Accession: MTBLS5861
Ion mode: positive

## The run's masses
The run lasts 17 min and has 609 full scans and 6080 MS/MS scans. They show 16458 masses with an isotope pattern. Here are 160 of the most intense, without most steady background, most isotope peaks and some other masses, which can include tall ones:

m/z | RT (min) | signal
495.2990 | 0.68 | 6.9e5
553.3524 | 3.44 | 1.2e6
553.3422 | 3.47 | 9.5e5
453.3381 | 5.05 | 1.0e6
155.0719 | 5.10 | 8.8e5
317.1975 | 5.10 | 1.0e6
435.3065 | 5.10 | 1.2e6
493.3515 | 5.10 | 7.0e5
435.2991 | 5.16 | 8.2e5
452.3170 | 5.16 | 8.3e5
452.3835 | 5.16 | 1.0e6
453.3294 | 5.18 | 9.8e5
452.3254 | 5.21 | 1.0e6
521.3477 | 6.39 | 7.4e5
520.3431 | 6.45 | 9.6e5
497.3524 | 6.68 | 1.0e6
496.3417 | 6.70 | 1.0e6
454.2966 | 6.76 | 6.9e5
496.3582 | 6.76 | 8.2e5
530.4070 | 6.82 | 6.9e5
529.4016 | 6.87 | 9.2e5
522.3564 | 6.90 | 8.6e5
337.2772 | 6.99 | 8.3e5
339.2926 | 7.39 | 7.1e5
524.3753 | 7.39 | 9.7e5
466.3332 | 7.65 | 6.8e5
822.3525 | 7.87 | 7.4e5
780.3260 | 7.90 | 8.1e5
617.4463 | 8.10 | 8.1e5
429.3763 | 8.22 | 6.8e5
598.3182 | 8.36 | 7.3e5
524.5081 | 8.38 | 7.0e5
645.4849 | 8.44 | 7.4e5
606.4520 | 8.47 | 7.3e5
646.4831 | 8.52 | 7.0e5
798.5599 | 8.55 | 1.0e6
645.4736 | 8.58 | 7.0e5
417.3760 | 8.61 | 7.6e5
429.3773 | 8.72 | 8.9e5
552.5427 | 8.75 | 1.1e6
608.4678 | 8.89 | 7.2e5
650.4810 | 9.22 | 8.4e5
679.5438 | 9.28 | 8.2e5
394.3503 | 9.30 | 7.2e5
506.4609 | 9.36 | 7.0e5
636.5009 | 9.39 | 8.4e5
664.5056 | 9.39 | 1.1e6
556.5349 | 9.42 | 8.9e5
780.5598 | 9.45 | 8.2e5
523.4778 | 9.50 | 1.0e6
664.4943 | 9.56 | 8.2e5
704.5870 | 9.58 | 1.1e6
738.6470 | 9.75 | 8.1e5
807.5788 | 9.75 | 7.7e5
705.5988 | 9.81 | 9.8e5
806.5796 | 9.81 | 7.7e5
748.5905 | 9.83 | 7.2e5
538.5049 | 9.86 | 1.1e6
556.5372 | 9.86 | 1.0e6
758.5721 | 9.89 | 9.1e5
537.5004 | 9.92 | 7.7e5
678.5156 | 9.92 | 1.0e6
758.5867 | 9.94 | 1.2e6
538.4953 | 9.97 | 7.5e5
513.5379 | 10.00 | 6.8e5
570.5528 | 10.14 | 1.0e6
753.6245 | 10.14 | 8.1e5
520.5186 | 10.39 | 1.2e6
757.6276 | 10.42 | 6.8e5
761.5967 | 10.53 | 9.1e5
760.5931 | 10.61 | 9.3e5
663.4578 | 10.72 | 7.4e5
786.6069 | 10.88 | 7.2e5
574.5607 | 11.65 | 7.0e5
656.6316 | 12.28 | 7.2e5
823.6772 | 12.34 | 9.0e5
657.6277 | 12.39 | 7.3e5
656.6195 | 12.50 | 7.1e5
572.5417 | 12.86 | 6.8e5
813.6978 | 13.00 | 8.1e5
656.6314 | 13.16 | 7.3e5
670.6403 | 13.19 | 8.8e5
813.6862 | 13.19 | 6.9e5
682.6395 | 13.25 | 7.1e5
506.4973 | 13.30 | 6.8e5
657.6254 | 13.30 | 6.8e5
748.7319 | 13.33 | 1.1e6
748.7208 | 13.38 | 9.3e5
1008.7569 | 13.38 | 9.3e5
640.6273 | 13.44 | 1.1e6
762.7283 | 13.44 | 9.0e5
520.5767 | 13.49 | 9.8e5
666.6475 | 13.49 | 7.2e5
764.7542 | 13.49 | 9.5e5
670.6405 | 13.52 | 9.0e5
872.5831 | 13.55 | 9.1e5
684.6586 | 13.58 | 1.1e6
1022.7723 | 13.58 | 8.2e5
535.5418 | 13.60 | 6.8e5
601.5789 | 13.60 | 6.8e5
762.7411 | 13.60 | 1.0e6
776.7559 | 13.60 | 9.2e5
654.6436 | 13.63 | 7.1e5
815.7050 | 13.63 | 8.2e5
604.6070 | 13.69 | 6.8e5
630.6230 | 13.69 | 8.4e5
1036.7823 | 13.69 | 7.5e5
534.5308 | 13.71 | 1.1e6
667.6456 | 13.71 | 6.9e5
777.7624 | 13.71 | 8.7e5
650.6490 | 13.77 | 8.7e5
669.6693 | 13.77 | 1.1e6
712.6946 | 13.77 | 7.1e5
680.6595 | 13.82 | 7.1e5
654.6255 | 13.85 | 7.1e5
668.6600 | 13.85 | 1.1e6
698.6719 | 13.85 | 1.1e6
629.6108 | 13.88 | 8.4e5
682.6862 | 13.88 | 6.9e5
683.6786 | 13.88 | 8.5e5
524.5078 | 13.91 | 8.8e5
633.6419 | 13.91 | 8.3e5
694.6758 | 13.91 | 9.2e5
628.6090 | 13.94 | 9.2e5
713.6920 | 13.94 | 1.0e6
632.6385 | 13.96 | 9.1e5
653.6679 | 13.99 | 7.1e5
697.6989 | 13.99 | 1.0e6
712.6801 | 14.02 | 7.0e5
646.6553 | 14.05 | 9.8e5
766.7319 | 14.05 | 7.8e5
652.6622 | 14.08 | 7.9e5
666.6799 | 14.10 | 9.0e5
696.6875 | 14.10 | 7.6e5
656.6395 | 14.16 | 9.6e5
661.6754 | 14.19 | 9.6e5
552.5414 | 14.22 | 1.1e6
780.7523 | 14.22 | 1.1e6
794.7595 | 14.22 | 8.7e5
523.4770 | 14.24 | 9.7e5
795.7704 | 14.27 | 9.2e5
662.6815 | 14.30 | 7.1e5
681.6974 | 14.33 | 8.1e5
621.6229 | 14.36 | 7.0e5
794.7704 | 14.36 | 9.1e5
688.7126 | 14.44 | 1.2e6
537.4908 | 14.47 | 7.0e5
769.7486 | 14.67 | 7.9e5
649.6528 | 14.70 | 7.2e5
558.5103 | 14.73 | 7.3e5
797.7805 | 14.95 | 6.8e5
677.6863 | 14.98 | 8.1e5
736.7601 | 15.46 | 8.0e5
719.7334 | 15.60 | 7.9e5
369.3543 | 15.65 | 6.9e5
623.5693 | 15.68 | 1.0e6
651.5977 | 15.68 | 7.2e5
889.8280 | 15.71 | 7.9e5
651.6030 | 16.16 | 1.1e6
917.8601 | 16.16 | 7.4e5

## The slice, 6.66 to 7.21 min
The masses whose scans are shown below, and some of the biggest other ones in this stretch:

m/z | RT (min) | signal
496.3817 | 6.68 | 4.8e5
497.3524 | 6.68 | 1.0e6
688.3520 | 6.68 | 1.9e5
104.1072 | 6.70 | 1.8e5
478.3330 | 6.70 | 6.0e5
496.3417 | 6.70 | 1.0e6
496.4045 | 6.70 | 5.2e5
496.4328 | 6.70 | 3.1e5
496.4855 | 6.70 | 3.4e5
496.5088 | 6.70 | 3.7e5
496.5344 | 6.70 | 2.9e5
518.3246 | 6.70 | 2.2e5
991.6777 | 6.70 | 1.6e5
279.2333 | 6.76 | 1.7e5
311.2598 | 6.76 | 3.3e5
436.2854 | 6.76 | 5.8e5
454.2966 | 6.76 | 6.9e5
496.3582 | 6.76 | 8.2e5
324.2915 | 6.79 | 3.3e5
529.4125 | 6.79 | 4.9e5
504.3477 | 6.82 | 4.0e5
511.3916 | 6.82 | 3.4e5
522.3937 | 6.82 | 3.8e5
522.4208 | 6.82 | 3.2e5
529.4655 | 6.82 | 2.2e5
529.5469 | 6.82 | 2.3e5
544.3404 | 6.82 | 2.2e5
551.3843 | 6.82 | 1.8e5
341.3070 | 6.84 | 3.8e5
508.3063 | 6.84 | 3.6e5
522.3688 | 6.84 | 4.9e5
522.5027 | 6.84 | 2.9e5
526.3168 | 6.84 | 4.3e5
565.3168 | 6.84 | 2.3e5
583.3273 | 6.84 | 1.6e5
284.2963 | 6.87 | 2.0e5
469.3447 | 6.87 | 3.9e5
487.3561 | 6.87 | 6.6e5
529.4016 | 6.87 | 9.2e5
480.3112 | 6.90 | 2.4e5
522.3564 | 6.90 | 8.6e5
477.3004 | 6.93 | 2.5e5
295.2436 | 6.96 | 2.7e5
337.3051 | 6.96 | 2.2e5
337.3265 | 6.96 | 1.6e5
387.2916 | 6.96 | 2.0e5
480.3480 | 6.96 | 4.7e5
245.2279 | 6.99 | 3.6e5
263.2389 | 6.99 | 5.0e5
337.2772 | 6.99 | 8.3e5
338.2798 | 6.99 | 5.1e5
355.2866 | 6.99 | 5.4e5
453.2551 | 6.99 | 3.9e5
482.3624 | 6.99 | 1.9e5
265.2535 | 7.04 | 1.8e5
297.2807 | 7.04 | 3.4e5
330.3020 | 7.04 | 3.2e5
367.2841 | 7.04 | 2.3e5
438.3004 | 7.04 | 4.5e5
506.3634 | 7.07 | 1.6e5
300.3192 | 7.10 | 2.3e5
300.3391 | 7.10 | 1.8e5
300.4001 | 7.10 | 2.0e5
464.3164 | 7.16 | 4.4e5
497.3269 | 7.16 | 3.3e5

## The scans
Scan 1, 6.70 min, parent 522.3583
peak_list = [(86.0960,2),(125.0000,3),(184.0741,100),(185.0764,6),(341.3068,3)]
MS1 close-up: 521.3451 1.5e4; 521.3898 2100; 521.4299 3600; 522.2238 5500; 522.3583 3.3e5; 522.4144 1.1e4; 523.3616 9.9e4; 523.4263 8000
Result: Ion formula C26H53NO7P+; adduct and structure open. Class: Glycerophospholipids.
Peaks: 184.0741 = C5H15NO4P+

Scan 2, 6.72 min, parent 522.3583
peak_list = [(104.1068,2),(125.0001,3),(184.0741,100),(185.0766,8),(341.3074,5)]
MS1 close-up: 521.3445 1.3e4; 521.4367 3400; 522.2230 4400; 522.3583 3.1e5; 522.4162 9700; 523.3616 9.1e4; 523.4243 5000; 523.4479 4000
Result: lysophosphatidylcholine; LPC 18:1; C26H52NO7P; [M+H]+.
Peaks: 341.3074 = C21H41O3+; 184.0741 = C5H15NO4P+

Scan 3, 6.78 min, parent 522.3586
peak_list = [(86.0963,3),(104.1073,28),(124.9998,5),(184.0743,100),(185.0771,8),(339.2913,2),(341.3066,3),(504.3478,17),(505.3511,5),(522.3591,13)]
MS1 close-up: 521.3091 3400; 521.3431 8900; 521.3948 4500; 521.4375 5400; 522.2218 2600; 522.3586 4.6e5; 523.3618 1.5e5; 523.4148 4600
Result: [M+H]+ of LPC 18:1, C26H52NO7P (rule-based lipid annotation).
Peaks: 522.3591 = precursor; 504.3478 = C26H51NO6P+; 184.0743 = C5H15NO4P+; 124.9998 = C2H6O4P+; 104.1073 = C5H14NO+

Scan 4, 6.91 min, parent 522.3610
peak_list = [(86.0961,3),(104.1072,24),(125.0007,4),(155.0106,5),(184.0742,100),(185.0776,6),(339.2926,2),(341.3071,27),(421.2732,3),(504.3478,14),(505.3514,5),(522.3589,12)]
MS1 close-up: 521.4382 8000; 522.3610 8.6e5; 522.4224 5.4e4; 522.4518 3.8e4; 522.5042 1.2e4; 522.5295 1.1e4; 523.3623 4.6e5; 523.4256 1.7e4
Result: lysophosphatidylcholine; LPC 18:1; C26H52NO7P; [M+H]+.
Peaks: 522.3589 = precursor; 504.3478 = C26H51NO6P+; 341.3071 = C21H41O3+; 184.0742 = C5H15NO4P+; 155.0106 = C3H8O5P+; 104.1072 = C5H14NO+

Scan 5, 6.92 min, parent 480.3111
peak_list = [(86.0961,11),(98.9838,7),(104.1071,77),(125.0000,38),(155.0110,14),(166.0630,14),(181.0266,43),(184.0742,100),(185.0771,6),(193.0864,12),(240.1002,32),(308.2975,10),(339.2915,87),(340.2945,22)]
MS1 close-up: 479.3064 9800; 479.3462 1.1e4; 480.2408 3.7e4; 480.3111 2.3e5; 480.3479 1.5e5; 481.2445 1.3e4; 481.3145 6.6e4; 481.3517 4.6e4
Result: Ion formula C23H47NO7P+; adduct and structure open. Class: Glycerophospholipids.
Peaks: 339.2915 = C21H39O3+; 308.2975 = C20H38NO+; 240.1002 = C8H19NO5P+; 193.0864 = C11H13O3+; 184.0742 = C5H15NO4P+; 181.0266 = C5H10O5P+; 166.0630 = C5H13NO3P+; 155.0110 = C3H8O5P+; 125.0000 = C2H6O4P+; 104.1071 = C5H14NO+; 98.9838 = H4O4P+; 86.0961 = C5H12N+

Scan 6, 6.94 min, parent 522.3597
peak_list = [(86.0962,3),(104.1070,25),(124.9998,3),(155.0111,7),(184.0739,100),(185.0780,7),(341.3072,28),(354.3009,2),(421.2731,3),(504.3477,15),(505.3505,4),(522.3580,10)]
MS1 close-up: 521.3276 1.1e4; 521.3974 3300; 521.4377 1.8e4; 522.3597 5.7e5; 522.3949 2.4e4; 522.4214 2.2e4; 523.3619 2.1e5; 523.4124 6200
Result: Level 3: LPC 18:1 | C26H52NO7P | [M+H]+.
Peaks: 522.3580 = precursor; 504.3477 = C26H51NO6P+; 341.3072 = C21H41O3+; 184.0739 = C5H15NO4P+; 155.0111 = C3H8O5P+; 104.1070 = C5H14NO+

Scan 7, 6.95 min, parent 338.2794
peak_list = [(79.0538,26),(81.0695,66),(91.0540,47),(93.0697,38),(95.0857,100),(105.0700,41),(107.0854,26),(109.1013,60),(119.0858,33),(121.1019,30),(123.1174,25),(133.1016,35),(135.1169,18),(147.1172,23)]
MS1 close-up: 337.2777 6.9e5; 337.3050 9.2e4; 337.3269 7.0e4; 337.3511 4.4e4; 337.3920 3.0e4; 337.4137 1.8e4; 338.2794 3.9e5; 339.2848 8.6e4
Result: A weak lead: MG 18:2, C21H38O4, [M+H-H2O]+. What was isolated is the M+1 isotope of that ion.

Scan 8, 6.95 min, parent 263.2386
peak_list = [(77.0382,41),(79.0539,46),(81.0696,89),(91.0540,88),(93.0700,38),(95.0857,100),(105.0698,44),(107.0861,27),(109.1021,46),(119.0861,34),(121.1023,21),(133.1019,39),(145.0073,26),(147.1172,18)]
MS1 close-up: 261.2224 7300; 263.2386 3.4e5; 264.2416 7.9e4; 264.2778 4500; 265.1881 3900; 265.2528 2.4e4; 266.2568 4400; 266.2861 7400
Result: Ion formula C18H31O+; adduct and structure open. Class: Fatty Acyls.
Peaks: 147.1172 = C11H15+; 133.1019 = C10H13+; 121.1023 = C9H13+; 119.0861 = C9H11+; 109.1021 = C8H13+; 107.0861 = C8H11+; 105.0698 = C8H9+; 95.0857 = C7H11+; 93.0700 = C7H9+; 91.0540 = C7H7+; 81.0696 = C6H9+; 79.0539 = C6H7+; 77.0382 = C6H5+

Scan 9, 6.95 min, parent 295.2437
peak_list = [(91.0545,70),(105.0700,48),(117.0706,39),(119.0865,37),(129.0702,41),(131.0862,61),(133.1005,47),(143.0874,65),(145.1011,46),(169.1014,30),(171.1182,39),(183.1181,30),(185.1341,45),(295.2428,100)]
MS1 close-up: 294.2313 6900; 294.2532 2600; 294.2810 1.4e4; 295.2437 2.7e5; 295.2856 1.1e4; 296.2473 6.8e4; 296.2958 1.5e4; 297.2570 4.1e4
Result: Tentative composition C22H31+.
Peaks: 295.2428 = precursor; 185.1341 = C14H17+; 183.1181 = C14H15+; 171.1182 = C13H15+; 169.1014 = C13H13+; 145.1011 = C11H13+; 131.0862 = C10H11+; 129.0702 = C10H9+; 119.0865 = C9H11+; 117.0706 = C9H9+; 105.0700 = C8H9+; 91.0545 = C7H7+

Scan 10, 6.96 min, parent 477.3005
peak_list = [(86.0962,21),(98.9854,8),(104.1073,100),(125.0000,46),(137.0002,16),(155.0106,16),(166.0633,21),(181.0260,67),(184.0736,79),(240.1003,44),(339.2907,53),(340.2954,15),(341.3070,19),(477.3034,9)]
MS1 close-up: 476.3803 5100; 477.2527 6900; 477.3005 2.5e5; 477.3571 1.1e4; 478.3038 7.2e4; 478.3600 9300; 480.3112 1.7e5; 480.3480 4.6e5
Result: Fragments with one fitting formula: 104.1073 C5H14NO+, 86.0962 C5H12N+. Possible markers: 104.1073 (choline).

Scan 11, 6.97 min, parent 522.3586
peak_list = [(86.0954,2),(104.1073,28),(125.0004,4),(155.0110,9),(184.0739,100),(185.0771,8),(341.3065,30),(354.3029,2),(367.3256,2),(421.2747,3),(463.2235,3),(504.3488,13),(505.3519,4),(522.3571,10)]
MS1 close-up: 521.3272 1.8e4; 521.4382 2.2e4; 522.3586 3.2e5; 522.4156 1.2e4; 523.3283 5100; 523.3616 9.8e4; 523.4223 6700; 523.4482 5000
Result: [M+H]+ of LPC 18:1, C26H52NO7P (rule-based lipid annotation).
Peaks: 522.3571 = precursor; 504.3488 = C26H51NO6P+; 341.3065 = C21H41O3+; 184.0739 = C5H15NO4P+; 155.0110 = C3H8O5P+; 125.0004 = C2H6O4P+; 104.1073 = C5H14NO+

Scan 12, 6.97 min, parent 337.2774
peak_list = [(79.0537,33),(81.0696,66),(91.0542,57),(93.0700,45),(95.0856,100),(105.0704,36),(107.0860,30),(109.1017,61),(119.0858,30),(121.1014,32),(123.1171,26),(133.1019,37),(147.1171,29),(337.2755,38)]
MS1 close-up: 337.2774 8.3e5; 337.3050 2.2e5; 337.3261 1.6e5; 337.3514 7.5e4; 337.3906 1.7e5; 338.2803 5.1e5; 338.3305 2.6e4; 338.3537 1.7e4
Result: Fragments with one fitting formula: 133.1019 C10H13+, 123.1171 C9H15+, 121.1014 C9H13+, 119.0858 C9H11+, 109.1017 C8H13+, 107.0860 C8H11+, 105.0704 C8H9+, 95.0856 C7H11+, 93.0700 C7H9+, 91.0542 C7H7+, 81.0696 C6H9+. Possible markers: 91.0542 (benzyl or tropylium). The spectrum may be mixed.

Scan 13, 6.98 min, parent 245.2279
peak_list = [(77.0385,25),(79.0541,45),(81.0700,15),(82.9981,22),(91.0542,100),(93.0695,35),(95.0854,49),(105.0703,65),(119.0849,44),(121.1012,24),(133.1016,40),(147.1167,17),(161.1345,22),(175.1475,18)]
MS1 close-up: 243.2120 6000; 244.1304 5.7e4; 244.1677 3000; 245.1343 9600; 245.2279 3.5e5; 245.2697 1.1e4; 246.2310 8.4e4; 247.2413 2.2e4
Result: Ion formula C18H29+; adduct and structure open.
Peaks: 147.1167 = C11H15+; 133.1016 = C10H13+; 121.1012 = C9H13+; 119.0849 = C9H11+; 105.0703 = C8H9+; 95.0854 = C7H11+; 93.0695 = C7H9+; 91.0542 = C7H7+; 81.0700 = C6H9+; 79.0541 = C6H7+; 77.0385 = C6H5+

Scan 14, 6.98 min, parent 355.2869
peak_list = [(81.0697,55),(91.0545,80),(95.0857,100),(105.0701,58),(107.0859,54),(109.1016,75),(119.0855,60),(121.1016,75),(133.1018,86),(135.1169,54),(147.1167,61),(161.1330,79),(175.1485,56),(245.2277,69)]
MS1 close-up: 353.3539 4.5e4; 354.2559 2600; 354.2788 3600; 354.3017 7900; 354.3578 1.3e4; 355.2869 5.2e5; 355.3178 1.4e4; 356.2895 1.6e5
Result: Likely formula C21H38O4 ([M+H]+, ion C21H39O4+).
Peaks: 245.2277 = C18H29+; 175.1485 = C13H19+; 161.1330 = C12H17+; 147.1167 = C11H15+; 135.1169 = C10H15+; 133.1018 = C10H13+; 121.1016 = C9H13+; 119.0855 = C9H11+; 109.1016 = C8H13+; 107.0859 = C8H11+; 105.0701 = C8H9+; 95.0857 = C7H11+; 91.0545 = C7H7+; 81.0697 = C6H9+

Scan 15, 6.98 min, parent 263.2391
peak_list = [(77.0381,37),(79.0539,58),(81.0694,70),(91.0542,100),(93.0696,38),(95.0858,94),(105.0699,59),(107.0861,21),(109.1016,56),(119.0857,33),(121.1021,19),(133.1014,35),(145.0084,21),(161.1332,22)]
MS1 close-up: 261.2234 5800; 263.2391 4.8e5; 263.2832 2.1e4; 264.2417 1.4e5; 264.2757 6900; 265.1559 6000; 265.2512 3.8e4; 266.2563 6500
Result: Ion formula C18H31O+; adduct and structure open. Class: Fatty Acyls.
Peaks: 161.1332 = C12H17+; 133.1014 = C10H13+; 121.1021 = C9H13+; 119.0857 = C9H11+; 109.1016 = C8H13+; 107.0861 = C8H11+; 105.0699 = C8H9+; 95.0858 = C7H11+; 93.0696 = C7H9+; 91.0542 = C7H7+; 81.0694 = C6H9+; 79.0539 = C6H7+; 77.0381 = C6H5+

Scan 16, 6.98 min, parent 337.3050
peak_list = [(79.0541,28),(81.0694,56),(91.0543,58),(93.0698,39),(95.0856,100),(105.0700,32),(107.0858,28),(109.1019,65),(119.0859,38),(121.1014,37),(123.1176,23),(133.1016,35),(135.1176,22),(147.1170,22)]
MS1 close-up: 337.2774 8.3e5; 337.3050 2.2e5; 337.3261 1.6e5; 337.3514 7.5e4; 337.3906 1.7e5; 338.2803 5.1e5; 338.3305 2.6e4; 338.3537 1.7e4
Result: Fragments with one fitting formula: 135.1176 C10H15+, 133.1016 C10H13+, 123.1176 C9H15+, 121.1014 C9H13+, 119.0859 C9H11+, 109.1019 C8H13+, 107.0858 C8H11+, 105.0700 C8H9+, 95.0856 C7H11+, 93.0698 C7H9+, 91.0543 C7H7+, 79.0541 C6H7+. Possible markers: 91.0543 (benzyl or tropylium). The spectrum may be mixed.

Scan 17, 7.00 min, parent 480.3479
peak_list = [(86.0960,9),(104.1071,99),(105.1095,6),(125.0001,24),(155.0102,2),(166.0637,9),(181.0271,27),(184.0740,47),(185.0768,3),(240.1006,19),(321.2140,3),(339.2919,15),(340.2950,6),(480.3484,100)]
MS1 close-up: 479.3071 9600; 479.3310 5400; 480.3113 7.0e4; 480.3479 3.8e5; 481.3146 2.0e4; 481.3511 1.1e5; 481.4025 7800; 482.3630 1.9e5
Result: Likely formula C24H50NO6P ([M+H]+, ion C24H51NO6P+). Class: Glycerophospholipids.
Peaks: 480.3484 = precursor; 339.2919 = C21H39O3+; 240.1006 = C8H19NO5P+; 184.0740 = C5H15NO4P+; 181.0271 = C5H10O5P+; 166.0637 = C5H13NO3P+; 125.0001 = C2H6O4P+; 104.1071 = C5H14NO+; 86.0960 = C5H12N+

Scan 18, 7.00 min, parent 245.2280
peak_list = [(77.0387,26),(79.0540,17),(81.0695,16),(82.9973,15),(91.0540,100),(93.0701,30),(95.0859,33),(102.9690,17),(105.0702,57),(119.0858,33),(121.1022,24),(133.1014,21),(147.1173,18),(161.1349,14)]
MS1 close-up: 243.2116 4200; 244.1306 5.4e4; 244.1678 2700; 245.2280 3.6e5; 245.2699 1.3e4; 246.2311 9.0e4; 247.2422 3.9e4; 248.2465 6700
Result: Elutes with scan 14, whose fragments include this mass, so it may be a piece formed before the scan. From this scan alone: Ion formula C18H29+; adduct and structure open.
Peaks: 147.1173 = C11H15+; 133.1014 = C10H13+; 121.1022 = C9H13+; 119.0858 = C9H11+; 105.0702 = C8H9+; 95.0859 = C7H11+; 93.0701 = C7H9+; 91.0540 = C7H7+; 81.0695 = C6H9+; 79.0540 = C6H7+; 77.0387 = C6H5+

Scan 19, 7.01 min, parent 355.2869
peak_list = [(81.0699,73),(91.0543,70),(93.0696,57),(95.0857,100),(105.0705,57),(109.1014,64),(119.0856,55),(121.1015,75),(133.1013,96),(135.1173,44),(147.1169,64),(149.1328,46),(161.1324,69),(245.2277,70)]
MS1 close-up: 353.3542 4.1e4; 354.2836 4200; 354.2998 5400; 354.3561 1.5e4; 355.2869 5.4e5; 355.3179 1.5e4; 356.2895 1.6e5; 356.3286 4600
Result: Likely formula C21H38O4 ([M+H]+, ion C21H39O4+). Class: Fatty Acyls.
Peaks: 245.2277 = C18H29+; 161.1324 = C12H17+; 149.1328 = C11H17+; 147.1169 = C11H15+; 135.1173 = C10H15+; 133.1013 = C10H13+; 121.1015 = C9H13+; 119.0856 = C9H11+; 109.1014 = C8H13+; 105.0705 = C8H9+; 95.0857 = C7H11+; 93.0696 = C7H9+; 91.0543 = C7H7+; 81.0699 = C6H9+

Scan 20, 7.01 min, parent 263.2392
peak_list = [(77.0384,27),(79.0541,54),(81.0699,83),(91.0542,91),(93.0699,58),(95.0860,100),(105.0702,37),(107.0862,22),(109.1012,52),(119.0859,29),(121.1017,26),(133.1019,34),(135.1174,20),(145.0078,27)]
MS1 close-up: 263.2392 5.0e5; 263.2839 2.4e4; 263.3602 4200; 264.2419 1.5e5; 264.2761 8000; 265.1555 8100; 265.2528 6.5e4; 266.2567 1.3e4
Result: Ion formula C18H31O+; adduct and structure open. Class: Fatty Acyls. May be an in-source fragment.
Peaks: 135.1174 = C10H15+; 133.1019 = C10H13+; 121.1017 = C9H13+; 119.0859 = C9H11+; 109.1012 = C8H13+; 107.0862 = C8H11+; 105.0702 = C8H9+; 95.0860 = C7H11+; 93.0699 = C7H9+; 91.0542 = C7H7+; 81.0699 = C6H9+; 79.0541 = C6H7+; 77.0384 = C6H5+

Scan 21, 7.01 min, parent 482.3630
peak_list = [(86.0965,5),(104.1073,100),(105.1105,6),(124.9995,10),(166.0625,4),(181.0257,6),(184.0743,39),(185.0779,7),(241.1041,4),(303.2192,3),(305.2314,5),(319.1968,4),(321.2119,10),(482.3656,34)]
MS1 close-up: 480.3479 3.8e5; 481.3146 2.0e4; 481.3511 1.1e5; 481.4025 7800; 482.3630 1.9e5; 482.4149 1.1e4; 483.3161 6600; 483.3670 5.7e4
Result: C24H52NO6P, [M+H]+: LPC O-16:0 or an isomer (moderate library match). Class: ether lysophosphatidylcholine.
Peaks: 482.3656 = precursor; 184.0743 = C5H15NO4P+; 181.0257 = C5H10O5P+; 124.9995 = C2H6O4P+; 104.1073 = C5H14NO+

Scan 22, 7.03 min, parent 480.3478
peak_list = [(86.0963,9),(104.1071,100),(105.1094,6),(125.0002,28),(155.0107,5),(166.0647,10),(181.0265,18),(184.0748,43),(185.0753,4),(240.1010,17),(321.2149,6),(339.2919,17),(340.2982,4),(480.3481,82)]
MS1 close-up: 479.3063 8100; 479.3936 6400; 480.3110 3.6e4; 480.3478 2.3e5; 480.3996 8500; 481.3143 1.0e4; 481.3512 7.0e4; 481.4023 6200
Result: Likely formula C24H50NO6P ([M+H]+, ion C24H51NO6P+). Class: Glycerophospholipids.
Peaks: 480.3481 = precursor; 339.2919 = C21H39O3+; 240.1010 = C8H19NO5P+; 184.0748 = C5H15NO4P+; 181.0265 = C5H10O5P+; 155.0107 = C3H8O5P+; 125.0002 = C2H6O4P+; 104.1071 = C5H14NO+; 86.0963 = C5H12N+

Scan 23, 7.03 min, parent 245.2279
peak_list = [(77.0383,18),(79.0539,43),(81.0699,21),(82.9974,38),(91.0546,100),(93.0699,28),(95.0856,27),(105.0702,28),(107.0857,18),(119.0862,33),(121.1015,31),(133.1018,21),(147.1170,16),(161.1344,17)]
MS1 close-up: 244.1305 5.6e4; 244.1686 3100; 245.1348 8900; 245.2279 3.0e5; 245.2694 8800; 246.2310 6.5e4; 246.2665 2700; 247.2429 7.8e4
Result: Comes out with scan 14, which has this ion among its fragments, so it may be a piece formed before the scan. Without that clue: Ion formula C18H29+; adduct and structure open.
Peaks: 147.1170 = C11H15+; 133.1018 = C10H13+; 121.1015 = C9H13+; 119.0862 = C9H11+; 107.0857 = C8H11+; 105.0702 = C8H9+; 95.0856 = C7H11+; 93.0699 = C7H9+; 91.0546 = C7H7+; 81.0699 = C6H9+; 79.0539 = C6H7+; 77.0383 = C6H5+

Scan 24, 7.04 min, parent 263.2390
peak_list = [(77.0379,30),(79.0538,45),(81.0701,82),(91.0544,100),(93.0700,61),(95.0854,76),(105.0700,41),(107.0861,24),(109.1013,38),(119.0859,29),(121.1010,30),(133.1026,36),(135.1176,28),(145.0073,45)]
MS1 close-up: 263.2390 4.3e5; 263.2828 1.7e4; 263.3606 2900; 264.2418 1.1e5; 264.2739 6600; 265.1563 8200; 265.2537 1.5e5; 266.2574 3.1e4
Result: Ion formula C18H31O+; adduct and structure open. Class: Fatty Acyls. May be an in-source fragment.
Peaks: 135.1176 = C10H15+; 133.1026 = C10H13+; 121.1010 = C9H13+; 119.0859 = C9H11+; 109.1013 = C8H13+; 107.0861 = C8H11+; 105.0700 = C8H9+; 95.0854 = C7H11+; 93.0700 = C7H9+; 91.0544 = C7H7+; 81.0701 = C6H9+; 79.0538 = C6H7+; 77.0379 = C6H5+

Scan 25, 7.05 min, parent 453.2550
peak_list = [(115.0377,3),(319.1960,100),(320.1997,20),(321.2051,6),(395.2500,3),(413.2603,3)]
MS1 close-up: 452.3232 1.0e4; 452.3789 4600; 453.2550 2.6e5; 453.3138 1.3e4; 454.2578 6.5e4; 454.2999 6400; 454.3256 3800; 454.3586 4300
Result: Candidate ion formulas, none certain: C21H41O8S+ 0.18; C22H37N4O4S+ 0.13.

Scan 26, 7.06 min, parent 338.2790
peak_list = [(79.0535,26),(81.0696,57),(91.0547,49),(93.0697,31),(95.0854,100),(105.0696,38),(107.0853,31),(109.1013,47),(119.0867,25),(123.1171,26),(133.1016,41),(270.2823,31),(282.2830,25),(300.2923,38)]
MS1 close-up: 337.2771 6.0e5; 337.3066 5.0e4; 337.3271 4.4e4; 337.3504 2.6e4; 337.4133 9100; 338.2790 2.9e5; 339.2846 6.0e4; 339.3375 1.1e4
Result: A weak lead: MG 18:2, C21H38O4, [M+H-H2O]+. What was isolated is the M+1 isotope of that ion.

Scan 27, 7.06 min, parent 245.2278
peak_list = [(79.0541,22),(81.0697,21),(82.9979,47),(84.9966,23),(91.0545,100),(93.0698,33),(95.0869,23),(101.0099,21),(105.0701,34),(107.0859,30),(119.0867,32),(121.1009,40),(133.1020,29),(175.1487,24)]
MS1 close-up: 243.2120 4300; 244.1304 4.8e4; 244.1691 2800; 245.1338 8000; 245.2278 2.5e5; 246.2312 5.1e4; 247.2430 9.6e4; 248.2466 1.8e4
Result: Comes out with scan 14, whose fragments include this mass, so it may be a piece formed before the scan. Without that clue: Ion formula C18H29+; adduct and structure open.
Peaks: 175.1487 = C13H19+; 133.1020 = C10H13+; 121.1009 = C9H13+; 119.0867 = C9H11+; 107.0859 = C8H11+; 105.0701 = C8H9+; 95.0869 = C7H11+; 93.0698 = C7H9+; 91.0545 = C7H7+; 81.0697 = C6H9+; 79.0541 = C6H7+

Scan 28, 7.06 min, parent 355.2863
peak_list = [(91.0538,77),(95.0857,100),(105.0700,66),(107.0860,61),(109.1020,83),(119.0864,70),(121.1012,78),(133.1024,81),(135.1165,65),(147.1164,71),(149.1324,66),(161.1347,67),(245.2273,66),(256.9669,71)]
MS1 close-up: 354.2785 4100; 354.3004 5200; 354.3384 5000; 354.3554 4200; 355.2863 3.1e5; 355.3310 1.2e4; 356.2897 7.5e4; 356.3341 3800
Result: Likely formula C21H38O4 ([M+H]+, ion C21H39O4+). Class: Fatty Acyls.
Peaks: 245.2273 = C18H29+; 149.1324 = C11H17+; 147.1164 = C11H15+; 135.1165 = C10H15+; 133.1024 = C10H13+; 121.1012 = C9H13+; 119.0864 = C9H11+; 109.1020 = C8H13+; 107.0860 = C8H11+; 105.0700 = C8H9+; 95.0857 = C7H11+; 91.0538 = C7H7+

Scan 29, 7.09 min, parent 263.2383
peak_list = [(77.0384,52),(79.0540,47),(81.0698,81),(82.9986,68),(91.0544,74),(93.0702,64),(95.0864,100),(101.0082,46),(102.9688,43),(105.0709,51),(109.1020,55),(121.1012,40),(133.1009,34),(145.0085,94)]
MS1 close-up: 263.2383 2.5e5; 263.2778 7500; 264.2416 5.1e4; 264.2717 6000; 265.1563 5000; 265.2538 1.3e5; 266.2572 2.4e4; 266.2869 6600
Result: Ion formula C18H31O+; adduct and structure open. May be an in-source fragment.
Peaks: 133.1009 = C10H13+; 121.1012 = C9H13+; 109.1020 = C8H13+; 105.0709 = C8H9+; 95.0864 = C7H11+; 93.0702 = C7H9+; 91.0544 = C7H7+; 81.0698 = C6H9+; 79.0540 = C6H7+; 77.0384 = C6H5+

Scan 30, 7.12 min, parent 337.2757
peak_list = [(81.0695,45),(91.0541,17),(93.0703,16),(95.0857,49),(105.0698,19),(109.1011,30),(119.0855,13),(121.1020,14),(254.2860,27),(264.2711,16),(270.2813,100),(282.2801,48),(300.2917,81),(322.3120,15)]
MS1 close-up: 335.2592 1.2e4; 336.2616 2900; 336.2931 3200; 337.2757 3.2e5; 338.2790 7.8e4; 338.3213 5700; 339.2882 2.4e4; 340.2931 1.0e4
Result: Appears at about the same time as scan 14, and together they fit one molecule, C21H38O4, as [M+H]+ there and [M+H-H2O]+ here. That would make the ion C21H37O3+.

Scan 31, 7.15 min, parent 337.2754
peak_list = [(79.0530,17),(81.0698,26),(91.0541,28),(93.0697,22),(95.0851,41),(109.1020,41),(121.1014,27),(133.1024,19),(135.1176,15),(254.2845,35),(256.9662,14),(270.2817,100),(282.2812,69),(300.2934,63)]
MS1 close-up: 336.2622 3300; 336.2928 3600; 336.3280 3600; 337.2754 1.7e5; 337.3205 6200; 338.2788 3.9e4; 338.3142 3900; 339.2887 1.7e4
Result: Comes out with scan 14, and together they fit one molecule, C21H38O4, as [M+H]+ there and [M+H-H2O]+ here. So this ion is probably C21H37O3+.

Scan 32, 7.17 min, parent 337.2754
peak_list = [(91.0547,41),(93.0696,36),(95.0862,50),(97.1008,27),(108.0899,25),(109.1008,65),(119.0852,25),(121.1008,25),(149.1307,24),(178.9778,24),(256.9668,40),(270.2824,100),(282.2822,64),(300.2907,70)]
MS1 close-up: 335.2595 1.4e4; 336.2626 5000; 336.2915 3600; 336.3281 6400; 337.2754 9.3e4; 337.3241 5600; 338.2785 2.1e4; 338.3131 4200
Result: Appears at about the same time as scan 14, and together they fit one molecule, C21H38O4, as [M+H]+ there and [M+H-H2O]+ here. The ion is then C21H37O3+.

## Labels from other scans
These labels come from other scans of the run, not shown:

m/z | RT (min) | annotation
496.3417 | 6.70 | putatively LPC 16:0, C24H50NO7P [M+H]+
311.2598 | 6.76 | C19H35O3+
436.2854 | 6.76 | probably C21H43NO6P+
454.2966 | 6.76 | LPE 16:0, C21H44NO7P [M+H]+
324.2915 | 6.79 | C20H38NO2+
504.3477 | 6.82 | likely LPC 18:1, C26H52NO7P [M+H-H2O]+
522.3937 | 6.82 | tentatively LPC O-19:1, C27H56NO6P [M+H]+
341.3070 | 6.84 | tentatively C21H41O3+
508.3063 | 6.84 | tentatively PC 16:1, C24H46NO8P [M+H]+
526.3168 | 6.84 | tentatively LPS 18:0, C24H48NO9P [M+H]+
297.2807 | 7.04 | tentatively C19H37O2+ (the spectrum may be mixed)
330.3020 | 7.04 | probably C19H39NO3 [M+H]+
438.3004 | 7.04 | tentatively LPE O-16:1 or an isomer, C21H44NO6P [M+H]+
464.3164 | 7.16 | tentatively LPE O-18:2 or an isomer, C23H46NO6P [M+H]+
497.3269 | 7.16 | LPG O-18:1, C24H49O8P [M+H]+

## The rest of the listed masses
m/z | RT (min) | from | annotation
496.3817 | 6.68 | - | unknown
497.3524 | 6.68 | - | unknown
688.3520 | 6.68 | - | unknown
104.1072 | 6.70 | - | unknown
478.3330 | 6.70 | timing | probably [M+H-H2O]+ of the molecule that gives 496.3417 (putatively LPC 16:0)
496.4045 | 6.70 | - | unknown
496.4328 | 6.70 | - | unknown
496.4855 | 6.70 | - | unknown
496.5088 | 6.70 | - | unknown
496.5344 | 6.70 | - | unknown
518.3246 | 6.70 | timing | probably [M+Na]+ of the molecule that gives 496.3417 (putatively LPC 16:0)
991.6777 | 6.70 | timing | probably [2M+H]+ of the molecule that gives 496.3417 (putatively LPC 16:0)
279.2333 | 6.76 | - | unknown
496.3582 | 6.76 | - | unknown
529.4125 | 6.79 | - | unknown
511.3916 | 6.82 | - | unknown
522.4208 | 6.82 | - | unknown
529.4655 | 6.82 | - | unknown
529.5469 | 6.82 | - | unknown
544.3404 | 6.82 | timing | probably [M+Na]+ of the molecule that gives 504.3477 (likely LPC 18:1)
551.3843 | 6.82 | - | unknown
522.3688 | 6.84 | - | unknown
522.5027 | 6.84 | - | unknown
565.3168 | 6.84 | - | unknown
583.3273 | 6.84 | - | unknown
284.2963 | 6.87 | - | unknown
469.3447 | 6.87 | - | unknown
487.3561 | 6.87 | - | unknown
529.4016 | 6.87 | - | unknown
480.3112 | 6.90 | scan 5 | C23H47NO7P+
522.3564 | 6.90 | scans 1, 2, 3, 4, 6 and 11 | LPC 18:1, C26H52NO7P [M+H]+
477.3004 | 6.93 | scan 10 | unknown
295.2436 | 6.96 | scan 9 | tentatively C22H31+
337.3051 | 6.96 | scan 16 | unknown
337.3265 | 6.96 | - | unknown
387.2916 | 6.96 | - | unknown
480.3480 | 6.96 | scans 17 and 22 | probably C24H50NO6P [M+H]+
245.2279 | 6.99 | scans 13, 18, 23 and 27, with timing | C18H29+, probably an in-source fragment of the molecule that gives 355.2866 (C21H38O4)
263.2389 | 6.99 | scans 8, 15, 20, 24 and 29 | C18H31O+
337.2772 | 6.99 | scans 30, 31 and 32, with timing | probably [M+H-H2O]+ of the molecule that gives 355.2866 (C21H38O4)
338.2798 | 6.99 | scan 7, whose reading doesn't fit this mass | unknown
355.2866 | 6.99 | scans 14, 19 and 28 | probably C21H38O4 [M+H]+
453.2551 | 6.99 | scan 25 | unknown
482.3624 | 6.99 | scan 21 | tentatively LPC O-16:0 or an isomer, C24H52NO6P [M+H]+
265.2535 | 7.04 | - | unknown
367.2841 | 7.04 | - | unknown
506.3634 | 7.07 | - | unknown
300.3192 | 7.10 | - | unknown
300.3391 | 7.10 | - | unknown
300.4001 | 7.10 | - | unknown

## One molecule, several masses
- At 6.70 min, 4 masses probably come from one molecule, putatively LPC 16:0 (C24H50NO7P): 496.3417 [M+H]+, 518.3246 [M+Na]+, 478.3330 [M+H-H2O]+ and 991.6777 [2M+H]+.
- At 6.82 min, 2 masses probably come from one molecule, likely LPC 18:1 (C26H52NO7P): 504.3477 [M+H-H2O]+ and 544.3404 [M+Na]+.
- At 6.99 min, 3 masses probably come from one molecule, C21H38O4: 355.2866 [M+H]+, 337.2772 [M+H-H2O]+ and 245.2279 fragment.